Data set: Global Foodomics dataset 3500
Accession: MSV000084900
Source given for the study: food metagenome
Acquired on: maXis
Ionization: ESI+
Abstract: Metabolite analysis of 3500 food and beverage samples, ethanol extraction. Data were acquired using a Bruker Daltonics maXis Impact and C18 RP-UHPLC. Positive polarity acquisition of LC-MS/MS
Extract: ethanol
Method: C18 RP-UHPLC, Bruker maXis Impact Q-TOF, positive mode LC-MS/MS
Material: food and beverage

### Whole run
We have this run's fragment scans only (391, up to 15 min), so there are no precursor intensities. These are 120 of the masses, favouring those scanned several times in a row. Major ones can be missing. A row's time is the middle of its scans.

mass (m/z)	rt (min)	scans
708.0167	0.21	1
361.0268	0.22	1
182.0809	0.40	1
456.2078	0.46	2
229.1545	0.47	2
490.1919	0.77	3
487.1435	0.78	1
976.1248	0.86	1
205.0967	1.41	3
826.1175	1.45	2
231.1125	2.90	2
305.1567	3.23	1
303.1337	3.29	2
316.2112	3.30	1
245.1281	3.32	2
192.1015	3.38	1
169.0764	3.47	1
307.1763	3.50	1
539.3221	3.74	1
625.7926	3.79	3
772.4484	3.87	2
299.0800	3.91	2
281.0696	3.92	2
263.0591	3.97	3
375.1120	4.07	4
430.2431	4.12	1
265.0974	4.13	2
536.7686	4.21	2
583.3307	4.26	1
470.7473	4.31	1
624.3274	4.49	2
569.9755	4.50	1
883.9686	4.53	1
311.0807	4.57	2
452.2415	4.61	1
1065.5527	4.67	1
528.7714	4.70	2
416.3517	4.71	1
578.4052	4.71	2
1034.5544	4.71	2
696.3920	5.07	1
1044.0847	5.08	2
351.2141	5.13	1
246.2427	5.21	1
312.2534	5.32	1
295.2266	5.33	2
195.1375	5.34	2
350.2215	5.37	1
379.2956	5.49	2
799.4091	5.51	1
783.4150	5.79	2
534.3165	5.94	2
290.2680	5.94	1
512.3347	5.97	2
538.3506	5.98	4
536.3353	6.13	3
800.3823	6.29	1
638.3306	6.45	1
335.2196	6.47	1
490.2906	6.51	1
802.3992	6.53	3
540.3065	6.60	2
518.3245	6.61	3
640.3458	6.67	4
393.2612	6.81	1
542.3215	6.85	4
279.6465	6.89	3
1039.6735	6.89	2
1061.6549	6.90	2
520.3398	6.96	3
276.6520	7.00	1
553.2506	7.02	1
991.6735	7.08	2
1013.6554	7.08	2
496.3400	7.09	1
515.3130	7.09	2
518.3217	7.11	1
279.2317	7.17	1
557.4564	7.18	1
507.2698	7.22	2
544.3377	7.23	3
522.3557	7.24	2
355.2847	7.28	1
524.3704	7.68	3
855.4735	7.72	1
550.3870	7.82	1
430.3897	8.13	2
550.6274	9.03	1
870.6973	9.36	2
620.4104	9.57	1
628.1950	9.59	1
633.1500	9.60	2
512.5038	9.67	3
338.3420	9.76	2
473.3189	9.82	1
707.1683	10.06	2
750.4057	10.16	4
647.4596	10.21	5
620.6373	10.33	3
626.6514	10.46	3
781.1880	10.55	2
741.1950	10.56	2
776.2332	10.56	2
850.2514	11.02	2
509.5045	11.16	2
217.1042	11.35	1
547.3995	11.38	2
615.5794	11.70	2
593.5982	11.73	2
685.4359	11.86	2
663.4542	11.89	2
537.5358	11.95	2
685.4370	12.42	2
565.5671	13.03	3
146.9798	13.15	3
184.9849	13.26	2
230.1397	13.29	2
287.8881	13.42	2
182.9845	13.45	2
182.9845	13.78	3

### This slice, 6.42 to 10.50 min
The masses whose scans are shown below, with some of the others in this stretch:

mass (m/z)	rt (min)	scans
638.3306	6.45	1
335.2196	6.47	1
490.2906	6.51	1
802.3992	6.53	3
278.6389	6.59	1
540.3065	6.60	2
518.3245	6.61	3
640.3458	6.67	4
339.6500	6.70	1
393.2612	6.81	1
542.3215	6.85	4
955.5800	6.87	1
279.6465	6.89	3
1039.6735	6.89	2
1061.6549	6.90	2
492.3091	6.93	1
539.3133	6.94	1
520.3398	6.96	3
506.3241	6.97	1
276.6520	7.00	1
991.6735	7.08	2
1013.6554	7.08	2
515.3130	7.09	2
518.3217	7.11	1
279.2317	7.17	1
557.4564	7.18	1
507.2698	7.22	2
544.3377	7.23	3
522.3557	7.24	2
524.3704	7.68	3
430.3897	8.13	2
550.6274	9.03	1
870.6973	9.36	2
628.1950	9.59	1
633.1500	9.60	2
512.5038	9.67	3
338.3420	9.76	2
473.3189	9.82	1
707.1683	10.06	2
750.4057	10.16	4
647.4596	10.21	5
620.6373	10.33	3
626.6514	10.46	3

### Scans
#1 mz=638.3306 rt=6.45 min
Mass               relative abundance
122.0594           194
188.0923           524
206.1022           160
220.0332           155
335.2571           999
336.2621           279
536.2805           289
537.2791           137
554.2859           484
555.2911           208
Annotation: [M+H]+ of C29H52NO12P; a weak lead is Hexosyl LPE 18:3, CCC=CCC=CCC=CCCCCCCCC(=O)OC(CO)COP(=O)(O)OCCNC1OC(CO)C(O)C(O)C1O or something close to it. Likely class: Glycerophospholipids.
Structure candidates for C29H52NO12P [M+H]+, most likely first: Hexosyl LPE 18:3, CCC=CCC=CCC=CCCCCCCCC(=O)OC(CO)COP(=O)(O)OCCNC1OC(CO)C(O)C(O)C1O 19% | CCC=CCC=CCC=CCCCCCCCC(=O)OCC(O)COP(=O)(O)OCCNCC1(O)OCC(O)C(O)C1O (in silico) 7% | CCC=CCC=CCC=CCCCCCCCC(=O)OC(CO)COP(=O)(O)OCCNCC1(O)OCC(O)C(O)C1O (in silico) 4% | none of these 70%
Annotated peaks: 122.0594 C7H8NO+ | 188.0923 C8H14NO4+ | 206.1022 C8H16NO5+ | 335.2571 C21H35O3+ | 536.2805 C21H47NO12P+ | 537.2791 C25H46O10P+ | 554.2859 C28H45NO8P+

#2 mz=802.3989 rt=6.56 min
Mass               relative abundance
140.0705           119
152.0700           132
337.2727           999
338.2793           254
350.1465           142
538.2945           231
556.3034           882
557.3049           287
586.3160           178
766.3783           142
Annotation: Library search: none. Formula: undetermined. Losses from the precursor: 2 H2O to 766.3783. Small ions: 140.0705 C7H10NO2+.

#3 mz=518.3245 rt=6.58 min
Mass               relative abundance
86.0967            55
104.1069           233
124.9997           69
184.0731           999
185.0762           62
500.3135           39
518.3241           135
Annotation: lysophosphatidylcholine; LPC 18:3; C26H48NO7P; [M+H]+.
Annotated peaks: 86.0967 C5H12N+ | 104.1069 C5H14NO+ | 124.9997 C2H6O4P+ | 184.0731 C5H15NO4P+ | 518.3241 C26H49NO7P+ (precursor)

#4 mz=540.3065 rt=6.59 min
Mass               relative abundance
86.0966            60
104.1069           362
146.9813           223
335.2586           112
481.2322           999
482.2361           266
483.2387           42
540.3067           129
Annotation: Elutes with scan 3, and together they fit one molecule, C26H48NO7P, as [M+H]+ there and [M+Na]+ here. That would make the ion C26H48NNaO7P+.
Annotated peaks: 86.0966 C5H12N+ | 104.1069 C5H14NO+ | 146.9813 C2H5NaO4P+ | 335.2586 C21H35O3+ | 481.2322 C23H39NaO7P+ | 540.3067 C26H48NNaO7P+ (precursor)

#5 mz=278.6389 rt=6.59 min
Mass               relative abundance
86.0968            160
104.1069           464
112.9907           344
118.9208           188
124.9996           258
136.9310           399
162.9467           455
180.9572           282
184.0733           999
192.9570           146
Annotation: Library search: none. Formula: undetermined.

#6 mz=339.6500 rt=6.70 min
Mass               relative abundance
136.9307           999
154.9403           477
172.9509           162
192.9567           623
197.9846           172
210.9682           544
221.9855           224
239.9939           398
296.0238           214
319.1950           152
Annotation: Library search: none. Formula: undetermined.

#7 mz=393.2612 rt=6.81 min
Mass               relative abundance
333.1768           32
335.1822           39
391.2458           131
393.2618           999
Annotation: Best ion formula, uncertain: C21H38NaO5+.

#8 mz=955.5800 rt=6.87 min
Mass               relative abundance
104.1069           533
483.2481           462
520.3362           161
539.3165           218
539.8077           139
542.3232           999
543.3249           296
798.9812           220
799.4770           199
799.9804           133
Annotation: Best ion formula, uncertain: C46H89N2O14P2+. A better scan would help confirm this.
Annotated peaks: 104.1069 C5H14NO+ | 539.3165 C24H47N2O11+ | 542.3232 C28H49NO7P+

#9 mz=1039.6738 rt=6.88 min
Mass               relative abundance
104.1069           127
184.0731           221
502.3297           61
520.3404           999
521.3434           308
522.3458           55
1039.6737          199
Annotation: Best ion formula, uncertain: C52H101N2O14P2+. Some main peaks are unassigned, so the spectrum may be mixed.

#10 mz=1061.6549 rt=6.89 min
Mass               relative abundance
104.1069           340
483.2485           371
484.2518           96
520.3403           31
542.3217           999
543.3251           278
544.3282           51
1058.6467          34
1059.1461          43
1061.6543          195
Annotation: Best ion formula, uncertain: C52H100N2NaO14P2+. Some main peaks are unassigned, so the spectrum may be mixed.

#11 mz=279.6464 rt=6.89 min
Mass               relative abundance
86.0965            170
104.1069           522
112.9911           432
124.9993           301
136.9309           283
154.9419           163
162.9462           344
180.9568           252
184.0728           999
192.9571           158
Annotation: Likely inorganic or metal-containing ion. A better scan would help confirm this.

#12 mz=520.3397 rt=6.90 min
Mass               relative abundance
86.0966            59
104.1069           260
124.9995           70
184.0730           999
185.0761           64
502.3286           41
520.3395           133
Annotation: Lipid: LPC 18:2 (C26H50NO7P, [M+H]+). Double-bond position and branching are not determined.
Annotated peaks: 86.0966 C5H12N+ | 104.1069 C5H14NO+ | 124.9995 C2H6O4P+ | 184.0730 C5H15NO4P+ | 502.3286 C26H49NO6P+ | 520.3395 C26H51NO7P+ (precursor)

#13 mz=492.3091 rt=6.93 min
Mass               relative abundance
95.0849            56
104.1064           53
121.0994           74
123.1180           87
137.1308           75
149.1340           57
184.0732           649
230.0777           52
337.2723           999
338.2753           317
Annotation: Lipid: LPC 16:2 (C24H46NO7P, [M+H]+). Double-bond position and branching are not determined.
Annotated peaks: 95.0849 C7H11+ | 104.1064 C5H14NO+ | 184.0732 C5H15NO4P+ | 230.0777 C6H17NO6P+ | 337.2723 C21H37O3+

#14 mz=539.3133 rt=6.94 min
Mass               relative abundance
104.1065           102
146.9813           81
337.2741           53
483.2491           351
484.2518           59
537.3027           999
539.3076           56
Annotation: Best ion formula, uncertain: C29H48O7P+. Another ion of the same compound would help confirm this.

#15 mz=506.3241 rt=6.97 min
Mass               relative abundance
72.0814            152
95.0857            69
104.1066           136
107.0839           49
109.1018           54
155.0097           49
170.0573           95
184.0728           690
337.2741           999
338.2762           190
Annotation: Likely formula C25H48NO7P ([M+H]+, ion C25H49NO7P+). Likely class: Glycerophospholipids.
Structure candidates for C25H48NO7P [M+H]+, most likely first: CCCCCC=CCC=CCCCCCCCC(=O)OCC(O)COP(=O)(O)OCCN(C)C (in silico) 19% | CCCCCC=CCC=CCCCCCCCC(=O)OC(CO)COP(=O)(O)OCCN(C)C 7% | none of these 74%
Annotated peaks: 72.0814 C4H10N+ | 95.0857 C7H11+ | 104.1066 C5H14NO+ | 109.1018 C8H13+ | 155.0097 C3H8O5P+ | 170.0573 C4H13NO4P+ | 184.0728 C5H15NO4P+ | 337.2741 C21H37O3+

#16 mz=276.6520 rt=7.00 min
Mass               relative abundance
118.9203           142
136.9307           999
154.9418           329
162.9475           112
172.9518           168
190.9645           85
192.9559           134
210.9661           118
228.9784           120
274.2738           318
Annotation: Likely inorganic or metal-containing ion.

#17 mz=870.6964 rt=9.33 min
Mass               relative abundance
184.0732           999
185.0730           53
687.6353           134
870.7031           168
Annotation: Likely the lipid PC 42:2 (C50H96NO8P, [M+H]+).
Annotated peaks: 184.0732 C5H15NO4P+ | 870.7031 C50H97NO8P+ (precursor)

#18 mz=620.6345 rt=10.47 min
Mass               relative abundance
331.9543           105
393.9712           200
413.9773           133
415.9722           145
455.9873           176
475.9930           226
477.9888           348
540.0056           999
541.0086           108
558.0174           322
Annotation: Likely inorganic or metal-containing ion.

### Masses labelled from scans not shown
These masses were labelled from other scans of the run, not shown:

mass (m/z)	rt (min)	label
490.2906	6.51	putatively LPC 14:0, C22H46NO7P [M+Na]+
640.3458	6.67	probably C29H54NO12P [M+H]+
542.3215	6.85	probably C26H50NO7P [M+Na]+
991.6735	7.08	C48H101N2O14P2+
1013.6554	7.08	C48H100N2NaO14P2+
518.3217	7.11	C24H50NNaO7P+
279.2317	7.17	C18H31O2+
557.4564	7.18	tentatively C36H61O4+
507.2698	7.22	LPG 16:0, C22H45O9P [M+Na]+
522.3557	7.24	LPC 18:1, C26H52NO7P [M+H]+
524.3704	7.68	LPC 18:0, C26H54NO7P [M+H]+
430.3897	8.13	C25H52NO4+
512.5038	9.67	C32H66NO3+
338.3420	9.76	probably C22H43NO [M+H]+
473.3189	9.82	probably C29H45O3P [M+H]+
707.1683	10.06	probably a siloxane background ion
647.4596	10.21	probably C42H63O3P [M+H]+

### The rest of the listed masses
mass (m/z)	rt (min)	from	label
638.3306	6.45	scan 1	tentatively Hexosyl LPE 18:3 or an isomer, C29H52NO12P [M+H]+
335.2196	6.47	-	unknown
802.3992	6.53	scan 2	unknown
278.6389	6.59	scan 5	unknown
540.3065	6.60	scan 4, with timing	probably [M+Na]+ of the molecule that gives 518.3245 (LPC 18:3)
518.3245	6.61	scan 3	LPC 18:3, C26H48NO7P [M+H]+
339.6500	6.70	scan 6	unknown
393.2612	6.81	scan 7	tentatively C21H38NaO5+
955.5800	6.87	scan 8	tentatively C46H89N2O14P2+
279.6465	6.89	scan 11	probably an inorganic or metal-containing ion
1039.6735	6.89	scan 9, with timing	probably [2M+H]+ of the molecule that gives 520.3398 (LPC 18:2)
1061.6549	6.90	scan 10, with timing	probably [2M+Na]+ of the molecule that gives 520.3398 (LPC 18:2)
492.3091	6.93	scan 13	LPC 16:2, C24H46NO7P [M+H]+
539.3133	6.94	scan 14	tentatively C29H48O7P+
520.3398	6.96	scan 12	LPC 18:2, C26H50NO7P [M+H]+
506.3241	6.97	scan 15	probably C25H48NO7P [M+H]+
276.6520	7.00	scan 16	probably an inorganic or metal-containing ion
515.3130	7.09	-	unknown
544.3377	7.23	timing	probably [M+Na]+ of the molecule that gives 522.3557 (LPC 18:1)
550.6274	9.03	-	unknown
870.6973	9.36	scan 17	likely PC 42:2, C50H96NO8P [M+H]+
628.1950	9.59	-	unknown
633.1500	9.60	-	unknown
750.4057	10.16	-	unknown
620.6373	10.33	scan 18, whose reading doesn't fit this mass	unknown
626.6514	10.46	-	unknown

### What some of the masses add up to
- At 6.61 min, 2 masses probably come from one molecule, LPC 18:3 (C26H48NO7P): 518.3245 [M+H]+ and 540.3065 [M+Na]+.
- At 6.96 min, 3 masses probably come from one molecule, LPC 18:2 (C26H50NO7P): 520.3398 [M+H]+, 1039.6735 [2M+H]+ and 1061.6549 [2M+Na]+.
- At 7.24 min, 2 masses probably come from one molecule, LPC 18:1 (C26H52NO7P): 522.3557 [M+H]+ and 544.3377 [M+Na]+.